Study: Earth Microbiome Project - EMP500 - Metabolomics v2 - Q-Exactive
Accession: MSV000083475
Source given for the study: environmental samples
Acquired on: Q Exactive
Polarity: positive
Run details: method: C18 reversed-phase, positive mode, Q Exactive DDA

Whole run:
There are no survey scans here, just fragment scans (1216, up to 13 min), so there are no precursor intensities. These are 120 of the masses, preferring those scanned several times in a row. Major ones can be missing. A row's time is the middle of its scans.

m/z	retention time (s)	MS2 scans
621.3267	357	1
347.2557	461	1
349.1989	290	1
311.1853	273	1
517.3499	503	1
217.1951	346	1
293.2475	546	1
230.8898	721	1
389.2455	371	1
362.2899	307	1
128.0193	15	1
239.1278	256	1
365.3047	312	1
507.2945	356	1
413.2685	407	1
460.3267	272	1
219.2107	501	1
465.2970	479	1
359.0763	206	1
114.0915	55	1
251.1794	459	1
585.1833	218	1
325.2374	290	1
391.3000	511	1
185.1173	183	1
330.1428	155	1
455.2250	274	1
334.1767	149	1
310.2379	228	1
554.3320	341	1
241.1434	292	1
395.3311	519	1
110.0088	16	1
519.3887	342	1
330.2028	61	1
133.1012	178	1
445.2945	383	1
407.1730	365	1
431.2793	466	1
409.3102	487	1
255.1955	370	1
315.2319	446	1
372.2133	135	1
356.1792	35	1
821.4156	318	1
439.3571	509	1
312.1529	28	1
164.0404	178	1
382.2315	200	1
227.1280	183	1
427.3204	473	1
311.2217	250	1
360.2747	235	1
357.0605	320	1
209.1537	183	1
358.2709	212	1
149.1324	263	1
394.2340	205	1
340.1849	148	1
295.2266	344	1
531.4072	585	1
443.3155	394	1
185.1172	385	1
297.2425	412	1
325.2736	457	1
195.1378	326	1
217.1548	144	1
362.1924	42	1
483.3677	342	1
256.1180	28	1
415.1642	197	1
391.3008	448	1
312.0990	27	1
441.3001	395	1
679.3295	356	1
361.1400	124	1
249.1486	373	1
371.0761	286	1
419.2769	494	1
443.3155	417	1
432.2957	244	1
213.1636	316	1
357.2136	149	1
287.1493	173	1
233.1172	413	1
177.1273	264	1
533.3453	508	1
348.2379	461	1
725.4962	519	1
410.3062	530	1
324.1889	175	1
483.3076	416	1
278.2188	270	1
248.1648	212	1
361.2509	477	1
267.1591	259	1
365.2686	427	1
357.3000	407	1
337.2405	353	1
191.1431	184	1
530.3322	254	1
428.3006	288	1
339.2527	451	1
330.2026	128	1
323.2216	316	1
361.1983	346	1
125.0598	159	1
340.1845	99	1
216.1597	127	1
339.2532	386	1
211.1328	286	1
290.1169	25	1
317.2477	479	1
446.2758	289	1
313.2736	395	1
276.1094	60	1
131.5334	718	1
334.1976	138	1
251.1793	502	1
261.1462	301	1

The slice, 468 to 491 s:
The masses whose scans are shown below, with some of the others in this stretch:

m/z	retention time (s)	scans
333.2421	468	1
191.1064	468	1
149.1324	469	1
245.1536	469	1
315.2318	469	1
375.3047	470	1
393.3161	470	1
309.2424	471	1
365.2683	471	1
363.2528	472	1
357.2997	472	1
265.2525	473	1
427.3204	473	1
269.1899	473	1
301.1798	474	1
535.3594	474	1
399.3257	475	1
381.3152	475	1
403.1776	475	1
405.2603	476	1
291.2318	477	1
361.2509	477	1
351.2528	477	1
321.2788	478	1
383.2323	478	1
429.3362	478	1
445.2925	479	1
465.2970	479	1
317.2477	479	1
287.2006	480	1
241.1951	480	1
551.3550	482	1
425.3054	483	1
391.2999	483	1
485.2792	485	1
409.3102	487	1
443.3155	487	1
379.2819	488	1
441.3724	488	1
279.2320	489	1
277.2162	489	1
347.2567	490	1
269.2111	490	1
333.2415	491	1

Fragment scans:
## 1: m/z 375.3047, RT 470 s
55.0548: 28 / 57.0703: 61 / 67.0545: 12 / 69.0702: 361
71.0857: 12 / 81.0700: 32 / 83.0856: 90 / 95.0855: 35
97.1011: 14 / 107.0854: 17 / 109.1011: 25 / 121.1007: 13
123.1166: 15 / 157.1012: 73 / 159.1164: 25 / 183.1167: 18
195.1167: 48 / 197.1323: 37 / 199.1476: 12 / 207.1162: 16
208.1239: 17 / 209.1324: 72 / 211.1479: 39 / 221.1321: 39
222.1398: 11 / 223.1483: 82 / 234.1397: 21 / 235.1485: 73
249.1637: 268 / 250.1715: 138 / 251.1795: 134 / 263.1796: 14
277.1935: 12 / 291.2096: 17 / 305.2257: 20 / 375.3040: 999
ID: The ion is C28H39+.
Peak formulas, by exact mass: 55.0548: C4H7+; 57.0703: C4H9+; 69.0702: C5H9+; 81.0700: C6H9+; 83.0856: C6H11+; 95.0855: C7H11+; 107.0854: C8H11+; 109.1011: C8H13+; 123.1166: C9H15+; 157.1012: C12H13+; 159.1164: C12H15+; 183.1167: C14H15+; 195.1167: C15H15+; 197.1323: C15H17+; 207.1162: C16H15+; 209.1324: C16H17+; 211.1479: C16H19+; 221.1321: C17H17+; 223.1483: C17H19+; 235.1485: C18H19+; 249.1637: C19H21+; 250.1715: C19H22+•; 251.1795: C19H23+; 263.1796: C20H23+; 305.2257: C23H29+ (loss of C5H10); 375.3040: precursor

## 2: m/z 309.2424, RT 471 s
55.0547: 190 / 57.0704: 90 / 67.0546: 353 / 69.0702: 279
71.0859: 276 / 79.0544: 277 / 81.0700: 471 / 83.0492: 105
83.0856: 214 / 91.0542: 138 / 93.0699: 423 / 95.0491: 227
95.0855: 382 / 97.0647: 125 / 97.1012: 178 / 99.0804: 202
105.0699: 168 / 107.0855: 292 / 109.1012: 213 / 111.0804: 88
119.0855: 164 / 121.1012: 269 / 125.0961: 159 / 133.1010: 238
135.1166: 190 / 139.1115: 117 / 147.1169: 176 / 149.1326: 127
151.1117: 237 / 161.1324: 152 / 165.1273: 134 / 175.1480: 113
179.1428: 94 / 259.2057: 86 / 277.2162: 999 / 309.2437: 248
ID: The ion is C19H33O3+. Class: Fatty Acyls.
Peak formulas, by exact mass: 55.0547: C4H7+; 57.0704: C4H9+; 67.0546: C5H7+; 69.0702: C5H9+; 71.0859: C5H11+; 79.0544: C6H7+; 81.0700: C6H9+; 83.0492: C5H7O+; 83.0856: C6H11+; 91.0542: C7H7+; 93.0699: C7H9+; 95.0491: C6H7O+; 95.0855: C7H11+; 97.0647: C6H9O+; 97.1012: C7H13+; 99.0804: C6H11O+; 105.0699: C8H9+; 107.0855: C8H11+; 109.1012: C8H13+; 111.0804: C7H11O+; 119.0855: C9H11+; 125.0961: C8H13O+; 139.1115: C9H15O+; 149.1326: C11H17+; 151.1117: C10H15O+; 161.1324: C12H17+; 165.1273: C11H17O+; 175.1480: C13H19+; 179.1428: C12H19O+; 259.2057: C18H27O+; 277.2162: C18H29O2+ (loss of CH4O); 309.2437: precursor

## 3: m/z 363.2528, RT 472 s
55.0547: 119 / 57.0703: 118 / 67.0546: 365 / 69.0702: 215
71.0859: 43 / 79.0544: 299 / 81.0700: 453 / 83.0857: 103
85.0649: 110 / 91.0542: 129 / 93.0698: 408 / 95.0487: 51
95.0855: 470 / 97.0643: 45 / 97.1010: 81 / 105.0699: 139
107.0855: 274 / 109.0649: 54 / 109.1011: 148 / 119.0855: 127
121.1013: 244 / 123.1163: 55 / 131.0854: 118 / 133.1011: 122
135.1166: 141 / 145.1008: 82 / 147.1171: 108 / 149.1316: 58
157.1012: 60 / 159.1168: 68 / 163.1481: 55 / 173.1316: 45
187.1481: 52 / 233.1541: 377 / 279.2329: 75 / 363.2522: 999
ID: The ion is C22H35O4+.
Peak formulas, by exact mass: 55.0547: C4H7+; 57.0703: C4H9+; 67.0546: C5H7+; 69.0702: C5H9+; 71.0859: C5H11+; 79.0544: C6H7+; 81.0700: C6H9+; 83.0857: C6H11+; 85.0649: C5H9O+; 91.0542: C7H7+; 93.0698: C7H9+; 95.0487: C6H7O+; 95.0855: C7H11+; 97.0643: C6H9O+; 97.1010: C7H13+; 105.0699: C8H9+; 107.0855: C8H11+; 109.0649: C7H9O+; 109.1011: C8H13+; 119.0855: C9H11+; 123.1163: C9H15+; 149.1316: C11H17+; 157.1012: C12H13+; 159.1168: C12H15+; 163.1481: C12H19+; 173.1316: C13H17+; 187.1481: C14H19+; 233.1541: C15H21O2+; 363.2522: precursor

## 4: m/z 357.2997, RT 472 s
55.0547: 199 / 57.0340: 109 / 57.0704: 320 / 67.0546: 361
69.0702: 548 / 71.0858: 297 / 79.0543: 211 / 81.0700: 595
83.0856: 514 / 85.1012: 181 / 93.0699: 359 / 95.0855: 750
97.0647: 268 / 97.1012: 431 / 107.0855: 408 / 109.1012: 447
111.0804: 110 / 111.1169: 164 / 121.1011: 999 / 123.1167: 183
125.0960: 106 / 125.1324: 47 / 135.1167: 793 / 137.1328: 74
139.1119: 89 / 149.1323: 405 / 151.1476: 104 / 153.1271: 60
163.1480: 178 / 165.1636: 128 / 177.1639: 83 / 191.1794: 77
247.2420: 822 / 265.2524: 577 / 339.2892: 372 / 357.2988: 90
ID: [M+H]+ of MG 18:1, C21H40O4.
Peak formulas, by exact mass: 55.0547: C4H7+; 57.0340: C3H5O+; 57.0704: C4H9+; 67.0546: C5H7+; 69.0702: C5H9+; 71.0858: C5H11+; 79.0543: C6H7+; 81.0700: C6H9+; 83.0856: C6H11+; 85.1012: C6H13+; 93.0699: C7H9+; 95.0855: C7H11+; 97.0647: C6H9O+; 97.1012: C7H13+; 107.0855: C8H11+; 109.1012: C8H13+; 111.0804: C7H11O+; 111.1169: C8H15+; 123.1167: C9H15+; 125.0960: C8H13O+; 125.1324: C9H17+; 137.1328: C10H17+; 139.1119: C9H15O+; 149.1323: C11H17+; 151.1476: C11H19+; 153.1271: C10H17O+; 163.1480: C12H19+; 165.1636: C12H21+; 177.1639: C13H21+; 191.1794: C14H23+; 247.2420: C18H31+; 265.2524: C18H33O+ (loss of C3H8O3); 339.2892: C21H39O3+ (loss of H2O); 357.2988: precursor

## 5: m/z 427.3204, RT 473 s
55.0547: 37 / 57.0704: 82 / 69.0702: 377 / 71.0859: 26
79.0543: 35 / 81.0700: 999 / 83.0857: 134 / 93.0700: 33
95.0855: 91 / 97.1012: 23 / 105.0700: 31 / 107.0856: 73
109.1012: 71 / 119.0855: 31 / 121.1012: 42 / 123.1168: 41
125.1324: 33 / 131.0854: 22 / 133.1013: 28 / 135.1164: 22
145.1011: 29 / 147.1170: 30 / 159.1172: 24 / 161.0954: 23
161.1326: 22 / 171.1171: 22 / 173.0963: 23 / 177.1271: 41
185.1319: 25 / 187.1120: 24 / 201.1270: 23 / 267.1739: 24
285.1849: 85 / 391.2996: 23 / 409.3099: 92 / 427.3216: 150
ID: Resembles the [M+H]+ spectrum of Ergosterol peroxide (CC(C)C(C)C=CC(C)C1CCC2C1(C)CCC1C23C=CC2(CC(O)CCC12C)OO3, m/z 429.3363); the precursor differs by -H2. That gives C28H42O3 ([M+H]+). Treat the relationship as a lead only.
Peak formulas, by exact mass: 55.0547: C4H7+; 57.0704: C4H9+; 69.0702: C5H9+; 79.0543: C6H7+; 81.0700: C6H9+; 83.0857: C6H11+; 93.0700: C7H9+; 95.0855: C7H11+; 97.1012: C7H13+; 105.0700: C8H9+; 107.0856: C8H11+; 109.1012: C8H13+; 119.0855: C9H11+; 123.1168: C9H15+; 159.1172: C12H15+; 161.0954: C11H13O+; 161.1326: C12H17+; 171.1171: C13H15+; 173.0963: C12H13O+; 185.1319: C14H17+; 187.1120: C13H15O+; 267.1739: C19H23O+; 391.2996: C28H39O+ (loss of 2 H2O); 409.3099: C28H41O2+ (loss of H2O); 427.3216: precursor

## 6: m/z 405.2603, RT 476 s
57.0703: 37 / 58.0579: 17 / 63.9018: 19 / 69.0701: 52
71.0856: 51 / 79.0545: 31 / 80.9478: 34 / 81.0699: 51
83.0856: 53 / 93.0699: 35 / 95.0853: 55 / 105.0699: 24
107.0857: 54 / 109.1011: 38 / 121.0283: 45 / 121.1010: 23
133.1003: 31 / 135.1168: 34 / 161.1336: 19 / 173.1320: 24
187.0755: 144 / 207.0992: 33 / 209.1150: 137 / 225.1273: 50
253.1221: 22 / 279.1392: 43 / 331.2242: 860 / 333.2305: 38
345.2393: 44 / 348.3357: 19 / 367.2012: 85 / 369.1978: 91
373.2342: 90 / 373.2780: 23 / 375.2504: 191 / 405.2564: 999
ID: Neutral losses: CH2O to 375.2504, CH4O to 373.2342. Low-mass fragments fit 107.0857 C8H11+, 95.0853 C7H11+, 83.0856 C6H11+, 81.0699 C6H9+, 71.0856 C5H11+, 69.0701 C5H9+. No formula scored well. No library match.

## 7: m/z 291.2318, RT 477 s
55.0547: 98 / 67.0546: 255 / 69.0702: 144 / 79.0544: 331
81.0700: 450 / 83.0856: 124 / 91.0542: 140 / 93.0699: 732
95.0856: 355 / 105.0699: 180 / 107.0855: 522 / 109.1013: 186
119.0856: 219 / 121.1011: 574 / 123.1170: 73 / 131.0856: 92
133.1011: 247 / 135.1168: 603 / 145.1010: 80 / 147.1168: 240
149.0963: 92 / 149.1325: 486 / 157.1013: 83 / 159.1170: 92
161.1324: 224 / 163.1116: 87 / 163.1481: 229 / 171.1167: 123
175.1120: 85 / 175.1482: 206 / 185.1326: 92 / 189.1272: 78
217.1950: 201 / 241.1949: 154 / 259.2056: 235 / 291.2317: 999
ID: The ion is C19H31O2+. Class: Fatty Acyls.
Peak formulas, by exact mass: 55.0547: C4H7+; 67.0546: C5H7+; 69.0702: C5H9+; 79.0544: C6H7+; 81.0700: C6H9+; 83.0856: C6H11+; 91.0542: C7H7+; 93.0699: C7H9+; 95.0856: C7H11+; 105.0699: C8H9+; 107.0855: C8H11+; 109.1013: C8H13+; 119.0856: C9H11+; 123.1170: C9H15+; 149.0963: C10H13O+; 149.1325: C11H17+; 157.1013: C12H13+; 159.1170: C12H15+; 161.1324: C12H17+; 163.1116: C11H15O+; 163.1481: C12H19+; 175.1120: C12H15O+; 175.1482: C13H19+; 189.1272: C13H17O+; 217.1950: C16H25+ (loss of C3H6O2); 241.1949: C18H25+; 259.2056: C18H27O+ (loss of CH4O); 291.2317: precursor

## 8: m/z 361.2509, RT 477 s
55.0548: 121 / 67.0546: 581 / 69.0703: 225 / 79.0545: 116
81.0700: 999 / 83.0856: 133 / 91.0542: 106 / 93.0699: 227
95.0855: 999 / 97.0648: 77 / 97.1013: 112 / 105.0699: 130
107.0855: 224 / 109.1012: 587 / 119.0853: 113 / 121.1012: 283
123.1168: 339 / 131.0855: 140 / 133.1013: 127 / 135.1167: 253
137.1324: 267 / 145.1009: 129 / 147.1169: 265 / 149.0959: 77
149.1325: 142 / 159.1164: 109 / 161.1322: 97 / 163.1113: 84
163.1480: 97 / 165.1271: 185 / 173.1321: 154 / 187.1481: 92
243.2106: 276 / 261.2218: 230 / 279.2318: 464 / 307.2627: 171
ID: C19H38O4P+ fits the precursor's mass; [M+H]+ of C19H37O4P. Structure not assigned.
Peak formulas, by exact mass: 55.0548: C4H7+; 67.0546: C5H7+; 69.0703: C5H9+; 79.0545: C6H7+; 81.0700: C6H9+; 83.0856: C6H11+; 91.0542: C7H7+; 93.0699: C7H9+; 95.0855: C7H11+; 97.0648: C6H9O+; 97.1013: C7H13+; 105.0699: C8H9+; 107.0855: C8H11+; 109.1012: C8H13+; 119.0853: C9H11+; 123.1168: C9H15+; 137.1324: C10H17+; 149.0959: C10H13O+; 149.1325: C11H17+; 159.1164: C12H15+; 161.1322: C12H17+; 163.1113: C11H15O+; 163.1480: C12H19+; 165.1271: C11H17O+; 173.1321: C13H17+; 187.1481: C14H19+; 243.2106: C18H27+; 261.2218: C18H29O+

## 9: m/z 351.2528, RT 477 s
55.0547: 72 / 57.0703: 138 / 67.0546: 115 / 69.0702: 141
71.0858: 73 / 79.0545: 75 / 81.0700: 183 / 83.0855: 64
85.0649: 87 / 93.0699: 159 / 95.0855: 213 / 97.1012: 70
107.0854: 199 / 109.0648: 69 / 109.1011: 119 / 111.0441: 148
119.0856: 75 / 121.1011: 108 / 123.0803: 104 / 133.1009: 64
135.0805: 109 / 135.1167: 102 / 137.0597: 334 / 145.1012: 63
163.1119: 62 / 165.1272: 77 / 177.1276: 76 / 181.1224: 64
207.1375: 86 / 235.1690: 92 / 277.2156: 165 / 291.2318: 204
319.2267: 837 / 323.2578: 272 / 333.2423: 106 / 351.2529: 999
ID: The ion is C21H35O4+.
Peak formulas, by exact mass: 55.0547: C4H7+; 57.0703: C4H9+; 67.0546: C5H7+; 69.0702: C5H9+; 71.0858: C5H11+; 79.0545: C6H7+; 81.0700: C6H9+; 83.0855: C6H11+; 85.0649: C5H9O+; 93.0699: C7H9+; 95.0855: C7H11+; 97.1012: C7H13+; 107.0854: C8H11+; 109.0648: C7H9O+; 109.1011: C8H13+; 111.0441: C6H7O2+; 119.0856: C9H11+; 123.0803: C8H11O+; 135.0805: C9H11O+; 137.0597: C8H9O2+; 163.1119: C11H15O+; 165.1272: C11H17O+; 177.1276: C12H17O+; 181.1224: C11H17O2+; 207.1375: C13H19O2+; 235.1690: C15H23O2+; 277.2156: C18H29O2+ (loss of C3H6O2); 291.2318: C19H31O2+ (loss of C2H4O2); 319.2267: C20H31O3+ (loss of CH4O); 323.2578: C20H35O3+ (loss of CO); 333.2423: C21H33O3+ (loss of H2O); 351.2529: precursor

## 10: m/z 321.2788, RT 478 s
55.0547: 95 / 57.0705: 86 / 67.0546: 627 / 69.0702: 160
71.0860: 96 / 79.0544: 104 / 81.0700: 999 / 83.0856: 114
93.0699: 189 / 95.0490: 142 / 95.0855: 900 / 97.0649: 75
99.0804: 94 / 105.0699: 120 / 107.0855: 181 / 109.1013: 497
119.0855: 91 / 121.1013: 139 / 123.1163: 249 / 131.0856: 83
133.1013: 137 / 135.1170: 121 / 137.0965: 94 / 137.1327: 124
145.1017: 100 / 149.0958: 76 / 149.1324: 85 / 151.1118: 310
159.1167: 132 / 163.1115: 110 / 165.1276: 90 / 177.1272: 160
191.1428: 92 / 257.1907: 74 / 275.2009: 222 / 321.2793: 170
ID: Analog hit: FA 17:2;O | [M+H-H2O]+ | delta +56.0626 | +C4H8. Ion formula C21H37O2+. Most simply C4H8 more (longer chain), position undetermined. The formula is firmer than the structure.
Peak formulas, by exact mass: 55.0547: C4H7+; 57.0705: C4H9+; 67.0546: C5H7+; 69.0702: C5H9+; 71.0860: C5H11+; 79.0544: C6H7+; 81.0700: C6H9+; 83.0856: C6H11+; 93.0699: C7H9+; 95.0855: C7H11+; 97.0649: C6H9O+; 99.0804: C6H11O+; 105.0699: C8H9+; 107.0855: C8H11+; 109.1013: C8H13+; 119.0855: C9H11+; 123.1163: C9H15+; 137.1327: C10H17+; 149.0958: C10H13O+; 149.1324: C11H17+; 159.1167: C12H15+; 163.1115: C11H15O+; 165.1276: C11H17O+; 177.1272: C12H17O+; 191.1428: C13H19O+; 321.2793: precursor

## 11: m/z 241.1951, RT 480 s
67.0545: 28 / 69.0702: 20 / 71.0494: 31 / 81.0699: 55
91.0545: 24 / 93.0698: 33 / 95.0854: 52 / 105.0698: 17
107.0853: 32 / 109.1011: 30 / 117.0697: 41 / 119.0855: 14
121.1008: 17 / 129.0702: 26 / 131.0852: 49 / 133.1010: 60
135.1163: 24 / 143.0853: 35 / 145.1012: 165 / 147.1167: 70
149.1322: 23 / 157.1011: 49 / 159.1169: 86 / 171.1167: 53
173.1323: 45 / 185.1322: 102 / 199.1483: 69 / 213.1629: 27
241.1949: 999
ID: The ion is C18H25+.
Peak formulas, by exact mass: 67.0545: C5H7+; 69.0702: C5H9+; 81.0699: C6H9+; 91.0545: C7H7+; 93.0698: C7H9+; 95.0854: C7H11+; 105.0698: C8H9+; 107.0853: C8H11+; 109.1011: C8H13+; 117.0697: C9H9+; 119.0855: C9H11+; 129.0702: C10H9+; 143.0853: C11H11+ (loss of C7H14); 149.1322: C11H17+ (loss of C7H8); 157.1011: C12H13+ (loss of C6H12); 159.1169: C12H15+ (loss of C6H10); 171.1167: C13H15+ (loss of C5H10); 173.1323: C13H17+ (loss of C5H8); 185.1322: C14H17+ (loss of C4H8); 199.1483: C15H19+ (loss of C3H6); 213.1629: C16H21+ (loss of C2H4); 241.1949: precursor

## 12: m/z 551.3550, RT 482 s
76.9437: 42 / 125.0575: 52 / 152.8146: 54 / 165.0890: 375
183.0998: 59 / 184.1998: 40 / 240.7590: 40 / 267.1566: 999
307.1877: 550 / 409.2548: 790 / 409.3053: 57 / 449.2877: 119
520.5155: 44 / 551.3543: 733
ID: Likely formula C29H52O8 ([M+Na]+, ion C29H52NaO8+). Class: Fatty Acyls.
Peak formulas, by exact mass: 125.0575: C5H10NaO2+; 165.0890: C8H14NaO2+; 183.0998: C8H16NaO3+; 267.1566: C13H24NaO4+; 307.1877: C16H28NaO4+; 409.2548: C21H38NaO6+; 449.2877: C24H42NaO6+; 551.3543: precursor

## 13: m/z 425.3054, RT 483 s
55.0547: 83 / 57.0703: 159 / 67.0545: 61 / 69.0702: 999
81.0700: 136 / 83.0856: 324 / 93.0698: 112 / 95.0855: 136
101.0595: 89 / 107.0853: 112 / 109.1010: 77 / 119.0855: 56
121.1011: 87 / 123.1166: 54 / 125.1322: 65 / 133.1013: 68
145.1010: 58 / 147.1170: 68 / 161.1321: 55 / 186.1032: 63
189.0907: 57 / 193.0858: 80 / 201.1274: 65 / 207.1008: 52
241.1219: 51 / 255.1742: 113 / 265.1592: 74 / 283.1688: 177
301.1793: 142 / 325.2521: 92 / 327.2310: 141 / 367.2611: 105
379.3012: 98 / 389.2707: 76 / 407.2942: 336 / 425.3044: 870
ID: The ion is C28H41O3+.
Peak formulas, by exact mass: 55.0547: C4H7+; 57.0703: C4H9+; 67.0545: C5H7+; 69.0702: C5H9+; 81.0700: C6H9+; 83.0856: C6H11+; 93.0698: C7H9+; 95.0855: C7H11+; 101.0595: C5H9O2+; 107.0853: C8H11+; 109.1010: C8H13+; 119.0855: C9H11+; 123.1166: C9H15+; 125.1322: C9H17+; 161.1321: C12H17+; 189.0907: C12H13O2+; 193.0858: C11H13O3+; 201.1274: C14H17O+; 207.1008: C12H15O3+; 241.1219: C16H17O2+; 255.1742: C18H23O+; 265.1592: C19H21O+; 283.1688: C19H23O2+; 301.1793: C19H25O3+; 325.2521: C23H33O+; 327.2310: C22H31O2+ (loss of C6H10O); 407.2942: C28H39O2+ (loss of H2O); 425.3044: precursor

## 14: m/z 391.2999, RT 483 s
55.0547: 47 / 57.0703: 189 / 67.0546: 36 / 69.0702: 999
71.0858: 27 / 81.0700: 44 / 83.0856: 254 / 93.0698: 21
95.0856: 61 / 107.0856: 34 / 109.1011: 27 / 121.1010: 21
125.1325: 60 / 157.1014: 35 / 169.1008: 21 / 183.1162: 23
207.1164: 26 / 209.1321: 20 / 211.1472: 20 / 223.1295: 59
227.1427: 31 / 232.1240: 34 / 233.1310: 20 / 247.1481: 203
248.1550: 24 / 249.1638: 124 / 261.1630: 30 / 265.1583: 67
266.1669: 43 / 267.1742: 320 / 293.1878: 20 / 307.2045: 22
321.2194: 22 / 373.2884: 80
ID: The ion is C28H39O+.
Peak formulas, by exact mass: 55.0547: C4H7+; 57.0703: C4H9+; 69.0702: C5H9+; 81.0700: C6H9+; 83.0856: C6H11+; 95.0856: C7H11+; 125.1325: C9H17+; 247.1481: C19H19+; 249.1638: C19H21+; 265.1583: C19H21O+; 267.1742: C19H23O+; 373.2884: C28H37+ (loss of H2O)

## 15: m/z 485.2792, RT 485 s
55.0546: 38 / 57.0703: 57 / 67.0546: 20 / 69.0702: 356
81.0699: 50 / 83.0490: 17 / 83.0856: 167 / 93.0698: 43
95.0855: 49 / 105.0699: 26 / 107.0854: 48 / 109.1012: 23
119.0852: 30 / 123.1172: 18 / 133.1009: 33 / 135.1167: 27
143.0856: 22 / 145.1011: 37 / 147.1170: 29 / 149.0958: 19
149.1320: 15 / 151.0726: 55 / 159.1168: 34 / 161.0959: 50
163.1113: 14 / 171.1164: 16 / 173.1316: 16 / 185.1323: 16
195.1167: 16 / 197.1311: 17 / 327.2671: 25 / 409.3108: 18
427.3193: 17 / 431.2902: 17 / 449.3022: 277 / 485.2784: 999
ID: Likely formula C28H43ClO3 ([M+Na]+, ion C28H43ClNaO3+). Class: Steroids and steroid derivatives.
Possible structures for C28H43ClO3 [M+Na]+ (probability): Yonarasterol G, CC(C)C(C)C=CC(C)C1CCC2C3CC(Cl)C4(O)CC=CC(=O)C4(C)C3C(O)CC12C (0.19); other (0.81)
Peak formulas, by exact mass: 55.0546: C4H7+; 57.0703: C4H9+; 67.0546: C5H7+; 69.0702: C5H9+; 81.0699: C6H9+; 83.0490: C5H7O+; 83.0856: C6H11+; 93.0698: C7H9+; 95.0855: C7H11+; 105.0699: C8H9+; 107.0854: C8H11+; 109.1012: C8H13+; 119.0852: C9H11+; 123.1172: C9H15+; 143.0856: C11H11+; 149.0958: C10H13O+; 149.1320: C11H17+; 151.0726: C7H12NaO2+; 159.1168: C12H15+; 161.0959: C11H13O+; 163.1113: C11H15O+; 171.1164: C13H15+; 173.1316: C13H17+; 185.1323: C14H17+; 195.1167: C15H15+; 409.3108: C28H41O2+; 449.3022: C28H42NaO3+ (loss of HCl); 485.2784: precursor

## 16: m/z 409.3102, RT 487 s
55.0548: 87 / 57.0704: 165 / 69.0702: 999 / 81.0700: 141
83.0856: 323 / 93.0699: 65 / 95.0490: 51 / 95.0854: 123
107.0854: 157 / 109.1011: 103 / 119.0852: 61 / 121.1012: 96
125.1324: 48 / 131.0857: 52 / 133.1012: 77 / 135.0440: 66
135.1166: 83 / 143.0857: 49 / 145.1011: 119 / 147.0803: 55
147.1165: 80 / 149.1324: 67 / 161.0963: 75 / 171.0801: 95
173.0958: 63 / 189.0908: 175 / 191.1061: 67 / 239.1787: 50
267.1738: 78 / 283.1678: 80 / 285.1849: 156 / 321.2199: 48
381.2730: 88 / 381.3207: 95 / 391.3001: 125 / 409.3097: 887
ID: The ion is C28H41O2+. Class: Steroids and steroid derivatives.
Peak formulas, by exact mass: 55.0548: C4H7+; 57.0704: C4H9+; 69.0702: C5H9+; 81.0700: C6H9+; 83.0856: C6H11+; 93.0699: C7H9+; 95.0490: C6H7O+; 95.0854: C7H11+; 107.0854: C8H11+; 109.1011: C8H13+; 119.0852: C9H11+; 125.1324: C9H17+; 135.0440: C8H7O2+; 143.0857: C11H11+; 147.0803: C10H11O+; 149.1324: C11H17+; 161.0963: C11H13O+; 171.0801: C12H11O+; 173.0958: C12H13O+; 189.0908: C12H13O2+; 191.1061: C12H15O2+; 239.1787: C18H23+; 267.1738: C19H23O+; 285.1849: C19H25O2+; 391.3001: C28H39O+ (loss of H2O); 409.3097: precursor

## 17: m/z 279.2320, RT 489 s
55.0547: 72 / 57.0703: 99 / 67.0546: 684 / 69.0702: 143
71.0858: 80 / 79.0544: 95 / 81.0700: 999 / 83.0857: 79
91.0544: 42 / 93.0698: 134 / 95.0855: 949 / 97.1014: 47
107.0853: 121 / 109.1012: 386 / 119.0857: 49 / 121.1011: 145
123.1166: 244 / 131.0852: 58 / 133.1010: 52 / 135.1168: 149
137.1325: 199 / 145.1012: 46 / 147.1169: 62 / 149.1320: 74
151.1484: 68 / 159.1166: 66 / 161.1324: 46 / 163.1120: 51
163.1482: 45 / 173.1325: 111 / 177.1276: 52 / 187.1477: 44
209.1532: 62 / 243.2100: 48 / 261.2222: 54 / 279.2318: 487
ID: The ion is C18H31O2+. Class: Fatty Acyls.
Peak formulas, by exact mass: 55.0547: C4H7+; 57.0703: C4H9+; 67.0546: C5H7+; 69.0702: C5H9+; 71.0858: C5H11+; 79.0544: C6H7+; 81.0700: C6H9+; 83.0857: C6H11+; 91.0544: C7H7+; 93.0698: C7H9+; 95.0855: C7H11+; 97.1014: C7H13+; 107.0853: C8H11+; 109.1012: C8H13+; 119.0857: C9H11+; 123.1166: C9H15+; 137.1325: C10H17+; 149.1320: C11H17+; 151.1484: C11H19+; 161.1324: C12H17+; 163.1120: C11H15O+; 163.1482: C12H19+; 177.1276: C12H17O+; 209.1532: C13H21O2+ (loss of C5H10); 243.2100: C18H27+ (loss of 2 H2O); 261.2222: C18H29O+ (loss of H2O); 279.2318: precursor

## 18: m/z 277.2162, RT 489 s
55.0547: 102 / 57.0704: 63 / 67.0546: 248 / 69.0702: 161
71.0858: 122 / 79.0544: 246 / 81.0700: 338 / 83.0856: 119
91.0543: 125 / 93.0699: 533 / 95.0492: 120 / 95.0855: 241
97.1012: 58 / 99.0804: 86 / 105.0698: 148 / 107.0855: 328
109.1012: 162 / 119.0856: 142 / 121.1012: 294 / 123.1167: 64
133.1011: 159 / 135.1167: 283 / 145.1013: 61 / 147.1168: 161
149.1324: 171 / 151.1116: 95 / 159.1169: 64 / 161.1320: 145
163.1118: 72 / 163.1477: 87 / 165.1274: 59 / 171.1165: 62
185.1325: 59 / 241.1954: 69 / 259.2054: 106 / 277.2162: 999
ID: The ion is C18H29O2+. Possibly formed in the source.
Peak formulas, by exact mass: 55.0547: C4H7+; 57.0704: C4H9+; 67.0546: C5H7+; 69.0702: C5H9+; 71.0858: C5H11+; 79.0544: C6H7+; 81.0700: C6H9+; 83.0856: C6H11+; 91.0543: C7H7+; 93.0699: C7H9+; 95.0492: C6H7O+; 95.0855: C7H11+; 97.1012: C7H13+; 99.0804: C6H11O+; 105.0698: C8H9+; 107.0855: C8H11+; 109.1012: C8H13+; 119.0856: C9H11+; 123.1167: C9H15+; 149.1324: C11H17+; 151.1116: C10H15O+; 159.1169: C12H15+; 161.1320: C12H17+; 163.1118: C11H15O+; 163.1477: C12H19+; 165.1274: C11H17O+; 241.1954: C18H25+ (loss of 2 H2O); 259.2054: C18H27O+ (loss of H2O); 277.2162: precursor

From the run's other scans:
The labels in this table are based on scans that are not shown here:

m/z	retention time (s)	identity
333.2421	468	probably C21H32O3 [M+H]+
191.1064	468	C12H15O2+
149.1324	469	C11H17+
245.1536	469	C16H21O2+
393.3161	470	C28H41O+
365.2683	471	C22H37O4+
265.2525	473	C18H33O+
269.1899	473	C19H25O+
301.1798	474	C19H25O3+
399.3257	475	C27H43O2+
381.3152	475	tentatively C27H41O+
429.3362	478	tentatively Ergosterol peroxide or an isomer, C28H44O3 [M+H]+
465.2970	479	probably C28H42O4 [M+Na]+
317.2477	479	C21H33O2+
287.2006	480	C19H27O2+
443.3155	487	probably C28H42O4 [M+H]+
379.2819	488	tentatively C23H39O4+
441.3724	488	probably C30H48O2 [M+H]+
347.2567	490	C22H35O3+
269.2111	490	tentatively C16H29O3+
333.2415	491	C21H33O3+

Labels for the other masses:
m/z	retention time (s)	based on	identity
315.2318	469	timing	probably [M+H-H2O]+ of the molecule that gives 333.2421 (C21H32O3)
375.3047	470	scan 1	C28H39+
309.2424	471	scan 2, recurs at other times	C19H33O3+ (perhaps background, or a peak's tail)
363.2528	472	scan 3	C22H35O4+
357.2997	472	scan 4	MG 18:1, C21H40O4 [M+H]+
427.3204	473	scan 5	probably C28H42O3 [M+H]+
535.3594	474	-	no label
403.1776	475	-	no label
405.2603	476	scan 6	no label
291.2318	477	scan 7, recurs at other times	C19H31O2+ (perhaps background, or a peak's tail)
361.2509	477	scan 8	probably C19H37O4P [M+H]+
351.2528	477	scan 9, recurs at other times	C21H35O4+ (perhaps background, or a peak's tail)
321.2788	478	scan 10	C21H37O2+
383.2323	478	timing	probably [M+Na]+ of the molecule that gives 361.2509 (C19H37O4P)
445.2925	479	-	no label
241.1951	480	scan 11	C18H25+
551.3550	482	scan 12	probably C29H52O8 [M+Na]+
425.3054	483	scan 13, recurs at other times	C28H41O3+ (perhaps background, or a peak's tail)
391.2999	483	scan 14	C28H39O+
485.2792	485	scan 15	probably C28H43ClO3 [M+Na]+
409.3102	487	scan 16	C28H41O2+
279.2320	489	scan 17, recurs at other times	C18H31O2+ (perhaps background, or a peak's tail)
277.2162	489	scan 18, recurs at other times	C18H29O2+ (perhaps background, or a peak's tail)

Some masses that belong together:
- At 468 s, 2 masses probably come from one molecule, C21H32O3: 333.2421 [M+H]+ and 315.2318 [M+H-H2O]+.
- At 477 s, 2 masses probably come from one molecule, C19H37O4P: 361.2509 [M+H]+ and 383.2323 [M+Na]+.